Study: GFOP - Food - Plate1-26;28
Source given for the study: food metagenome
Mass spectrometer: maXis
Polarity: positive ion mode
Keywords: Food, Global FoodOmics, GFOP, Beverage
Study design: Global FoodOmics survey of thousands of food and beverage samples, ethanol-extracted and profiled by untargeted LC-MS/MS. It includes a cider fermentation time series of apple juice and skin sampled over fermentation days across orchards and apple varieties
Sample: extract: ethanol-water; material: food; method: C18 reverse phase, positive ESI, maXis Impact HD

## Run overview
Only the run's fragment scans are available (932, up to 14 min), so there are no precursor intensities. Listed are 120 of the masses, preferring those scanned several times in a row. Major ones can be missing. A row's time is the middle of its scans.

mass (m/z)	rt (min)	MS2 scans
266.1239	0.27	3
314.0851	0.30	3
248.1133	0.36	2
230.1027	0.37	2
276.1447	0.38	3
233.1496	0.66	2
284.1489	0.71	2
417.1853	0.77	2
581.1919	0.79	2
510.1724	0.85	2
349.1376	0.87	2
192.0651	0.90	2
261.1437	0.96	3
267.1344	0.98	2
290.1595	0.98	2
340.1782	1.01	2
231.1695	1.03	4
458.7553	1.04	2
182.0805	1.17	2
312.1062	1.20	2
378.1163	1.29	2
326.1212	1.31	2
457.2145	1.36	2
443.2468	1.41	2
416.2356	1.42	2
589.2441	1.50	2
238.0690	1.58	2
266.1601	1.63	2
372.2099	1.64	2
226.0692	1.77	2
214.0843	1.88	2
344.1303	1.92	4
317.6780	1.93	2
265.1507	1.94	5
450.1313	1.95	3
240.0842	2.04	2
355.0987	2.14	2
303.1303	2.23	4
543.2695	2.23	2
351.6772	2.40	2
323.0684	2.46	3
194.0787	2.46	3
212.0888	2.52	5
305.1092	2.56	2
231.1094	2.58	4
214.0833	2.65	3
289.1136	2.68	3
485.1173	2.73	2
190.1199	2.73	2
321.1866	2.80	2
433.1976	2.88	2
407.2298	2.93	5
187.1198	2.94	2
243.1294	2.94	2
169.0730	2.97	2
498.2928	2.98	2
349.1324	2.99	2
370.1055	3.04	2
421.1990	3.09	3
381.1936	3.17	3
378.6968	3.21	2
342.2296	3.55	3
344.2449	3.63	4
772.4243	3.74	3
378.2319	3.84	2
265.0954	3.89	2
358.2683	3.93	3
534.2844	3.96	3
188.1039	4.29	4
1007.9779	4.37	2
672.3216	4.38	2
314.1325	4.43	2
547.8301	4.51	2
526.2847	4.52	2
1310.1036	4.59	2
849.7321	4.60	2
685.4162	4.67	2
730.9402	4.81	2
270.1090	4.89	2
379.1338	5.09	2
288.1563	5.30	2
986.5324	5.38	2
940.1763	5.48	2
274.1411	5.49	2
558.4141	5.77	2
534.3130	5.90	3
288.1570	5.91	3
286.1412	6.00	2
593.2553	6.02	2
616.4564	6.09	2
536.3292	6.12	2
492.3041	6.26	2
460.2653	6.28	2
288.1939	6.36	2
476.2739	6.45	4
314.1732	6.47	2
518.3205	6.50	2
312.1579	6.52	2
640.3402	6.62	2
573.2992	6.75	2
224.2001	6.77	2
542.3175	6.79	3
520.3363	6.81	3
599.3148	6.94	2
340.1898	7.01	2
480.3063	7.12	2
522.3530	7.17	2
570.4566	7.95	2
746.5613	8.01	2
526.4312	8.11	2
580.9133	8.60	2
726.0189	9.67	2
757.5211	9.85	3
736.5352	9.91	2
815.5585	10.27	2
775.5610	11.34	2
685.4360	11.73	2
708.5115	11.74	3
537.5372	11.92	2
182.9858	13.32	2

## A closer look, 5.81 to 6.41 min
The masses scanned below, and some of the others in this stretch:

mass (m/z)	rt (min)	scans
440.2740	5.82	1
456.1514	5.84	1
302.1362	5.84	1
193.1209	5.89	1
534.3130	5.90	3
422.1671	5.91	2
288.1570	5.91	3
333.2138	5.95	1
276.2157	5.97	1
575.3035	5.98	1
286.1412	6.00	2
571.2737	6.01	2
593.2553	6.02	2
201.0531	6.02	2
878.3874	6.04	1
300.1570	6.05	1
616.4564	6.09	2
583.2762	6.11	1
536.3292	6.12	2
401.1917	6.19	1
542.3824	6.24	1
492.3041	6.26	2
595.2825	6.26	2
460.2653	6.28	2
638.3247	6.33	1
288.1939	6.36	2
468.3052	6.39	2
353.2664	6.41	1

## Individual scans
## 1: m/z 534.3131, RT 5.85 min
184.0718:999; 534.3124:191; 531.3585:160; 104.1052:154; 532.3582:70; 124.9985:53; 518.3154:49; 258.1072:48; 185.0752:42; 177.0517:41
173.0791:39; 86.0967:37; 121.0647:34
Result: A weak lead: PC 18:2, C26H48NO8P, [M+H]+. Confidence 0.61.
Peak formulas, by exact mass: 534.3124: C26H49NO8P+ (precursor); 258.1072: C8H21NO6P+; 184.0718: C5H15NO4P+; 124.9985: C2H6O4P+; 104.1052: C5H14NO+

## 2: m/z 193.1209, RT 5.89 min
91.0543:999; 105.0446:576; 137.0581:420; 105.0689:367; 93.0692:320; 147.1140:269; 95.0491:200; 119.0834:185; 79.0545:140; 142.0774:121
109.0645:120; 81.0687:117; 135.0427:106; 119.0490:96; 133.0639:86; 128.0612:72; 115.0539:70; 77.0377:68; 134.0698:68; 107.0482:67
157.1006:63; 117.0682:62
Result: Tentatively Senkyunolide A, CCCCC1OC(=O)C2=C1CCC=C2 (C12H16O2, [M+H]+). Confidence 0.57.
Structure candidates for C12H16O2 [M+H]+, most likely first: 0.57 Senkyunolide A, CCCCC1OC(=O)C2=C1CCC=C2; 0.05 3-butan-2-yl-4,5-dihydro-3H-2-benzofuran-1-one, CCC(C)C1OC(=O)C2=C1CCC=C2; 0.38 something else
Peak formulas, by exact mass: 157.1006: C12H13+ loss of 2 H2O; 137.0581: C8H9O2+ loss of C4H8; 135.0427: C8H7O2+ loss of C4H10; 133.0639: C9H9O+ loss of C3H8O; 119.0490: C8H7O+ loss of C4H10O; 117.0682: C9H9+ loss of C3H8O2; 115.0539: C9H7+; 109.0645: C7H9O+ loss of C5H8O; 105.0689: C8H9+ loss of C4H8O2; 95.0491: C6H7O+ loss of C6H10O; 93.0692: C7H9+ loss of C5H8O2; 91.0543: C7H7+ loss of C5H10O2; 81.0687: C6H9+ loss of C6H8O2; 79.0545: C6H7+ loss of C6H10O2; 77.0377: C6H5+ loss of C6H12O2

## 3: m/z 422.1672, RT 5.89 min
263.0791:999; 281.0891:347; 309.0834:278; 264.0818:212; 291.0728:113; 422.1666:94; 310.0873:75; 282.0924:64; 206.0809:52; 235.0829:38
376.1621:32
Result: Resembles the [M+H]+ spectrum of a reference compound (CC(C)CC(NC(=O)c1cc(-c2ccccn2)nc2ccccc12)C(=O)O, m/z 364.1656); the precursor differs by +C2H2O2. Likely C23H23N3O5, observed as [M+H]+. The link is tentative.
Peak formulas, by exact mass: 422.1666: C23H24N3O5+ (precursor); 376.1621: C22H22N3O3+ loss of CH2O2; 309.0834: C17H13N2O4+ loss of C6H11NO; 291.0728: C17H11N2O3+ loss of C6H13NO2; 281.0891: C16H13N2O3+ loss of C7H11NO2; 263.0791: C16H11N2O2+ loss of C7H13NO3; 206.0809: C11H12NO3+

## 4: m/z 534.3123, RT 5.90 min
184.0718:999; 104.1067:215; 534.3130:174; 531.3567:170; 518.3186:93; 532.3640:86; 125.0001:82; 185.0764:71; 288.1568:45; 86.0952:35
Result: A weak lead: PC 18:2, C26H48NO8P, [M+H]+. Confidence 0.61.
Peak formulas, by exact mass: 534.3130: C26H49NO8P+ (precursor); 184.0718: C5H15NO4P+; 125.0001: C2H6O4P+; 104.1067: C5H14NO+

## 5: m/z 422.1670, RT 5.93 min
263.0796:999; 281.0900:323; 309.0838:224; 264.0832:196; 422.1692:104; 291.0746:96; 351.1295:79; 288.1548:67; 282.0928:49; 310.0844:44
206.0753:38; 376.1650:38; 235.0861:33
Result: C23H24N3O5+; most likely C23H23N3O5 as [M+H]+. No structure assigned. Confidence 0.89.
Structure candidates for C23H23N3O5 [M+H]+, most likely first: 0.11 CC(C)CC(NC(=O)c1cc2c([nH]c3ccccc32)c(-c2ccc(CO)o2)n1)C(=O)O (in silico); 0.08 CCC(C)C(NC(=O)c1cc2c([nH]c3ccccc32)c(-c2ccc(CO)o2)n1)C(=O)O (in silico); 0.81 something else
Peak formulas, by exact mass: 422.1692: C23H24N3O5+ (precursor); 351.1295: C20H19N2O4+ loss of C3H5NO; 309.0838: C17H13N2O4+ loss of C6H11NO; 291.0746: C17H11N2O3+ loss of C6H13NO2; 281.0900: C16H13N2O3+ loss of C7H11NO2; 263.0796: C16H11N2O2+ loss of C7H13NO3

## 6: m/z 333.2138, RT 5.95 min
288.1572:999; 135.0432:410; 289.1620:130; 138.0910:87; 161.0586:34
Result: Best ion formula, uncertain: C19H29N2O3+. This scan alone may not settle the call. Confidence 0.71.
Peak formulas, by exact mass: 288.1572: C17H22NO3+ loss of C2H7N; 138.0910: C8H12NO+ loss of C11H17NO2; 135.0432: C8H7O2+ loss of C11H22N2O

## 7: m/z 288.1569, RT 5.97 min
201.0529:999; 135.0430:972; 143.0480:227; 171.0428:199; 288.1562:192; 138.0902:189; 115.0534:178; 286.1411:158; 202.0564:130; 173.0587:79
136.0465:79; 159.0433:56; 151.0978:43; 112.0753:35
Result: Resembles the [M+H]+ spectrum of Piperyline (O=C(C=CC=Cc1ccc2c(c1)OCO2)N1CCCC1, m/z 272.1281); the precursor differs by +CH4. That gives C17H21NO3 ([M+H]+). The link is tentative.
Peak formulas, by exact mass: 288.1562: C17H22NO3+ (precursor); 201.0529: C12H9O3+ loss of C5H13N; 173.0587: C11H9O2+ loss of C6H13NO; 171.0428: C11H7O2+ loss of C6H15NO; 159.0433: C10H7O2+ loss of C7H15NO; 143.0480: C10H7O+ loss of C7H15NO2; 135.0430: C8H7O2+ loss of C9H15NO; 115.0534: C9H7+ loss of C8H15NO3

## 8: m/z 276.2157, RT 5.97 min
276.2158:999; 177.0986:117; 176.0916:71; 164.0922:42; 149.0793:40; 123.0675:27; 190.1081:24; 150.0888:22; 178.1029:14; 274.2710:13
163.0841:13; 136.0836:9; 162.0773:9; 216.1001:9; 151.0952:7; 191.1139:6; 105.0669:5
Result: Putatively Ametoctradin (C15H25N5, [M+H]+): CCCCCCCCc1c(CC)nc2ncnn2c1N. (Organoheterocyclic compounds > Triazolopyrimidines).
Peak formulas, by exact mass: 276.2158: C15H26N5+ (precursor); 190.1081: C9H12N5+ loss of C6H14; 176.0916: C8H10N5+ loss of C7H16; 164.0922: C7H10N5+ loss of C8H16; 162.0773: C7H8N5+ loss of C8H18; 123.0675: C5H7N4+ loss of C10H19N

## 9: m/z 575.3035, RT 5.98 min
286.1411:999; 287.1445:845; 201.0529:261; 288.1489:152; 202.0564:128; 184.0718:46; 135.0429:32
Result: The ion is C34H43N2O6+. Confidence 0.93. Class: Benzodioxoles.
Peak formulas, by exact mass: 287.1445: C21H19O+; 286.1411: C17H20NO3+; 201.0529: C12H9O3+

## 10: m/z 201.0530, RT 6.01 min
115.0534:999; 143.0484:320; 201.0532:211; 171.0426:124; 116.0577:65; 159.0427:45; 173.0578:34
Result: The ion is C12H9O3+. Confidence 1.00. Class: Benzodioxoles.
Peak formulas, by exact mass: 201.0532: C12H9O3+ (precursor); 171.0426: C11H7O2+ loss of CH2O; 159.0427: C10H7O2+ loss of C2H2O; 143.0484: C10H7O+ loss of C2H2O2; 115.0534: C9H7+ loss of C3H2O3

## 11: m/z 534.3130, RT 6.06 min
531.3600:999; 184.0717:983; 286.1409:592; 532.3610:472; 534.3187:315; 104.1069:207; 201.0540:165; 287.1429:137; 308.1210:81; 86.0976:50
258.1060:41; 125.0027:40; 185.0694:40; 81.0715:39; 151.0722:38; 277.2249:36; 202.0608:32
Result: Best ion formula, uncertain: C26H49NO8P+. Confidence 0.85. Class: Glycerophospholipids. This scan alone may not settle the call.
Peak formulas, by exact mass: 534.3187: C26H49NO8P+ (precursor); 184.0717: C5H15NO4P+; 104.1069: C5H14NO+; 86.0976: C5H12N+

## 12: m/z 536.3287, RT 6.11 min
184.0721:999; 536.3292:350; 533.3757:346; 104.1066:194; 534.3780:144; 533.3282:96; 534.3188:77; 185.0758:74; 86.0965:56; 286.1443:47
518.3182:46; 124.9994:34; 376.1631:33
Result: A weak lead: LPC 18:2;O, C26H50NO8P, [M+H]+. Confidence 0.87.
Peak formulas, by exact mass: 536.3292: C26H51NO8P+ (precursor); 518.3182: C26H49NO7P+ loss of H2O; 286.1443: C17H20NO3+; 184.0721: C5H15NO4P+; 104.1066: C5H14NO+; 86.0965: C5H12N+

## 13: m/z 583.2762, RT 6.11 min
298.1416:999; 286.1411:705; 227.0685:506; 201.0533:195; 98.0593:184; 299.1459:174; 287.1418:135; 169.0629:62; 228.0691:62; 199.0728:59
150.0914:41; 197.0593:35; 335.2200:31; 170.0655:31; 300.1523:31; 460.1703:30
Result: C35H39N2O6+; most likely C35H38N2O6 as [M+H]+. No structure assigned. Confidence 0.94.
Structure candidates for C35H38N2O6 [M+H]+, most likely first: 0.19 O=C(C=CC1C(c2ccc3c(c2)OCO3)C(C=CC=CC(=O)N2CCCC2)C1c1ccc2c(c1)OCO2)N1CCCCC1 (in silico); 0.81 something else
Peak formulas, by exact mass: 298.1416: C18H20NO3+; 201.0533: C12H9O3+; 169.0629: C12H9O+; 150.0914: C9H12NO+; 98.0593: C5H8NO+

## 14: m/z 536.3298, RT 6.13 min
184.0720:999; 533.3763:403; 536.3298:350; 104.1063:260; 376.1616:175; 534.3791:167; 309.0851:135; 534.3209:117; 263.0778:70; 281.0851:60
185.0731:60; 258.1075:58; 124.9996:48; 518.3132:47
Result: Probably PC 18:1, C26H50NO8P, as [M+H]+. This scan alone may not settle the call. Confidence 0.76.
Peak formulas, by exact mass: 536.3298: C26H51NO8P+ (precursor); 258.1075: C8H21NO6P+; 184.0720: C5H15NO4P+; 124.9996: C2H6O4P+; 104.1063: C5H14NO+

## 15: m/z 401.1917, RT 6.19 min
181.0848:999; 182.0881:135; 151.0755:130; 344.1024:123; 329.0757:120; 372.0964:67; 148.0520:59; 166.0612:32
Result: Best ion formula, uncertain: C23H29O6+. This scan alone may not settle the call. Confidence 0.78.
Peak formulas, by exact mass: 181.0848: C10H13O3+; 151.0755: C9H11O2+

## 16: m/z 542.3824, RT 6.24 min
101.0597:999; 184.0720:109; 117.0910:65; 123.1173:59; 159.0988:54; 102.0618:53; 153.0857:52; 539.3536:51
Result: C26H56NO10+; most likely C26H52O10 as [M+NH4]+. No structure assigned. Confidence 0.81. Class: Carboxylic acids and derivatives.
Structure candidates for C26H52O10 [M+NH4]+, most likely first: 0.15 CC(=O)OCC(C)OCC(C)OCC(C)OCC(C)OCC(C)OCC(C)OCC(C)OCC(C)O (in silico); 0.09 CC(=O)OCCCOCCCOCCCOCCCOCCCOCCCOCCCOCCCO; 0.03 CC(=O)OC(C)COC(C)COC(C)COC(C)COC(C)COC(C)COC(C)COC(C)CO (in silico); 0.73 something else
Peak formulas, by exact mass: 123.1173: C9H15+; 117.0910: C6H13O2+; 101.0597: C5H9O2+

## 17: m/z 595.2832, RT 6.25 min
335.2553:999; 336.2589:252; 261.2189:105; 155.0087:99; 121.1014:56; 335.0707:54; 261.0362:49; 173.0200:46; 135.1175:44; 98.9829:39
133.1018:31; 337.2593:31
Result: Probably LPI 18:3, C27H47O12P, as [M+H]+. Confidence 0.78.
Peak formulas, by exact mass: 335.2553: C21H35O3+; 335.0707: C9H20O11P+; 261.2189: C18H29O+; 173.0200: C3H10O6P+; 155.0087: C3H8O5P+; 135.1175: C10H15+; 121.1014: C9H13+

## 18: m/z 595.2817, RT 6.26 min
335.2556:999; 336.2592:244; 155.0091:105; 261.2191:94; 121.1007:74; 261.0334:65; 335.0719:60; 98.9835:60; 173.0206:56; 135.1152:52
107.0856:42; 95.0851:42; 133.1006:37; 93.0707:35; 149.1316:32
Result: Probably LPI 18:3, C27H47O12P, as [M+H]+. Confidence 0.78.
Peak formulas, by exact mass: 335.2556: C21H35O3+; 335.0719: C9H20O11P+; 261.2191: C18H29O+; 173.0206: C3H10O6P+; 155.0091: C3H8O5P+; 135.1152: C10H15+; 121.1007: C9H13+; 107.0856: C8H11+; 98.9835: H4O4P+; 95.0851: C7H11+

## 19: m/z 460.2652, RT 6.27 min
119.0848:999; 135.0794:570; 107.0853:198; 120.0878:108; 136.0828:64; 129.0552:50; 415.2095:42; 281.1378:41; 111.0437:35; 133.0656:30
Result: Best ion formula, uncertain: C26H38NO6+. This scan alone may not settle the call. Confidence 0.69.
Peak formulas, by exact mass: 415.2095: C24H31O6+ loss of C2H7N; 281.1378: C15H21O5+ loss of C11H17NO; 135.0794: C9H11O+; 129.0552: C6H9O3+; 119.0848: C9H11+; 107.0853: C8H11+

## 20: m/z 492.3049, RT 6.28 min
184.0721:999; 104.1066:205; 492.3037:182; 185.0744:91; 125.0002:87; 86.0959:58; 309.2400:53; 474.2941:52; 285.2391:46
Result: Probably LPC 16:2, C24H46NO7P, as [M+H]+. This scan alone may not settle the call. Confidence 0.76.
Peak formulas, by exact mass: 492.3037: C24H47NO7P+ (precursor); 474.2941: C24H45NO6P+ loss of H2O; 309.2400: C19H33O3+ loss of C5H14NO4P; 285.2391: C17H33O3+; 184.0721: C5H15NO4P+; 125.0002: C2H6O4P+; 104.1066: C5H14NO+; 86.0959: C5H12N+

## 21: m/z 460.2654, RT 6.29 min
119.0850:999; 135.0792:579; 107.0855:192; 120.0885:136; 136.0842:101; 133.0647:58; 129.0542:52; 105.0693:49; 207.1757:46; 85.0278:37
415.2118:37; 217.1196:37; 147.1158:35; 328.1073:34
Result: Best ion formula, uncertain: C26H38NO6+. This scan alone may not settle the call. Confidence 0.70.
Peak formulas, by exact mass: 207.1757: C14H23O+; 135.0792: C9H11O+; 133.0647: C9H9O+; 129.0542: C6H9O3+; 119.0850: C9H11+; 107.0855: C8H11+; 105.0693: C8H9+

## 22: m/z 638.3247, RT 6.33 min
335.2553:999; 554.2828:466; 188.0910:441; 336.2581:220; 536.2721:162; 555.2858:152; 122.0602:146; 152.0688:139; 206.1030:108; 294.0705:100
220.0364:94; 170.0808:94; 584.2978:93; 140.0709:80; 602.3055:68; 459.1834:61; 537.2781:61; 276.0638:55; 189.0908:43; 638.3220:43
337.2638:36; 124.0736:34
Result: [M+H]+ of C29H52NO12P; a weak lead is Hexosyl LPE 18:3, CCC=CCC=CCC=CCCCCCCCC(=O)OC(CO)COP(=O)(O)OCCNC1OC(CO)C(O)C(O)C1O or something close to it. Confidence 0.57. Class: Glycerophospholipids.
Structure candidates for C29H52NO12P [M+H]+, most likely first: 0.19 Hexosyl LPE 18:3, CCC=CCC=CCC=CCCCCCCCC(=O)OC(CO)COP(=O)(O)OCCNC1OC(CO)C(O)C(O)C1O; 0.07 CCC=CCC=CCC=CCCCCCCCC(=O)OCC(O)COP(=O)(O)OCCNCC1(O)OCC(O)C(O)C1O (in silico); 0.04 CCC=CCC=CCC=CCCCCCCCC(=O)OC(CO)COP(=O)(O)OCCNCC1(O)OCC(O)C(O)C1O (in silico); 0.70 something else
Peak formulas, by exact mass: 638.3220: C29H53NO12P+ (precursor); 602.3055: C29H49NO10P+ loss of 2 H2O; 584.2978: C29H47NO9P+ loss of 3 H2O; 554.2828: C28H45NO8P+; 335.2553: C21H35O3+; 220.0364: C7H11NO5P+; 206.1030: C8H16NO5+; 189.0908: C12H13O2+; 188.0910: C8H14NO4+; 170.0808: C8H12NO3+; 152.0688: C8H10NO2+; 140.0709: C7H10NO2+; 122.0602: C7H8NO+

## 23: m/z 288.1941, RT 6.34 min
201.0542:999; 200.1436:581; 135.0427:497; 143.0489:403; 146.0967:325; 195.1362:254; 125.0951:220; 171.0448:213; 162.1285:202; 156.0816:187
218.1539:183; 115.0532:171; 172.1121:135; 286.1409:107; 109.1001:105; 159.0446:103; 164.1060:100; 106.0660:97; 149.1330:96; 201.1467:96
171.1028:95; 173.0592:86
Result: The ion is C18H26NO2+. This scan alone may not settle the call. Confidence 0.93.
Peak formulas, by exact mass: 218.1539: C14H20NO+ loss of C4H6O; 200.1436: C14H18N+ loss of C4H8O2; 195.1362: C12H19O2+ loss of C6H7N; 173.0592: C11H9O2+ loss of C7H17N; 172.1121: C12H14N+ loss of C6H12O2; 164.1060: C10H14NO+ loss of C8H12O; 162.1285: C11H16N+ loss of C7H10O2; 159.0446: C10H7O2+ loss of C8H19N; 156.0816: C11H10N+ loss of C7H16O2; 149.1330: C11H17+ loss of C7H9NO2; 146.0967: C10H12N+ loss of C8H14O2; 143.0489: C10H7O+ loss of C8H19NO; 135.0427: C8H7O2+ loss of C10H19N; 125.0951: C8H13O+ loss of C10H13NO; 115.0532: C9H7+ loss of C9H19NO2; 109.1001: C8H13+ loss of C10H13NO2; 106.0660: C7H8N+ loss of C11H18O2

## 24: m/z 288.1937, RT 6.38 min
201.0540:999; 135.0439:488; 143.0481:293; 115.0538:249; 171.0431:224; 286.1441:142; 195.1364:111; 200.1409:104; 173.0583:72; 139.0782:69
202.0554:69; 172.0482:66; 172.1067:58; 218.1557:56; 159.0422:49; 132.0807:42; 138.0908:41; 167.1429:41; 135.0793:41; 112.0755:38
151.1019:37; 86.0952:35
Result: Best ion formula, uncertain: C18H26NO2+. This scan alone may not settle the call. Much of the strong signal is not assigned to this ion.

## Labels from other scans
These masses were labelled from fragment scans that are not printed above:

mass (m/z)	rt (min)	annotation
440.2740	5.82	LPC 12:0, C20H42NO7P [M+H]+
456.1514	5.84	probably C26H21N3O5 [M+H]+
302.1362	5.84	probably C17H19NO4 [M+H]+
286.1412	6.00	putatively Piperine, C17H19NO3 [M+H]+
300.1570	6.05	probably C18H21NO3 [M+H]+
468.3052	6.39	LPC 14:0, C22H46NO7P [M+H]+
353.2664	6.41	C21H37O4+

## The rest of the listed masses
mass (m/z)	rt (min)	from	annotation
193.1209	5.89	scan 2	tentatively Senkyunolide A, C12H16O2 [M+H]+
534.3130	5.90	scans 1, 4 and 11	tentatively PC 18:2, C26H48NO8P [M+H]+
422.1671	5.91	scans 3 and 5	probably C23H23N3O5 [M+H]+
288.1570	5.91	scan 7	probably C17H21NO3 [M+H]+
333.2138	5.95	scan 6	tentatively C19H29N2O3+
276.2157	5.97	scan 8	putatively Ametoctradin, C15H25N5 [M+H]+
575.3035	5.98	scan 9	C34H43N2O6+
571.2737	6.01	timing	probably [2M+H]+ of the molecule that gives 286.1412 (putatively Piperine)
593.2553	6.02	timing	probably [2M+Na]+ of the molecule that gives 286.1412 (putatively Piperine)
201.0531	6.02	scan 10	C12H9O3+
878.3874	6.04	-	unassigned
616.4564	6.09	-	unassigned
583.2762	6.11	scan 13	probably C35H38N2O6 [M+H]+
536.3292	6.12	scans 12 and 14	likely PC 18:1, C26H50NO8P [M+H]+
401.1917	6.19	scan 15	tentatively C23H29O6+
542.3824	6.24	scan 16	probably C26H52O10 [M+NH4]+
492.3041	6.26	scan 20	likely LPC 16:2, C24H46NO7P [M+H]+
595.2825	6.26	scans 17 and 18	likely LPI 18:3, C27H47O12P [M+H]+
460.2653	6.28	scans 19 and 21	tentatively C26H38NO6+
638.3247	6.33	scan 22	tentatively Hexosyl LPE 18:3 or an isomer, C29H52NO12P [M+H]+
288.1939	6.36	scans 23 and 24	probably C18H26NO2+

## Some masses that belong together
- At 6.00 min, 3 masses probably come from one molecule, putatively Piperine (C17H19NO3): 286.1412 [M+H]+, 571.2737 [2M+H]+ and 593.2553 [2M+Na]+.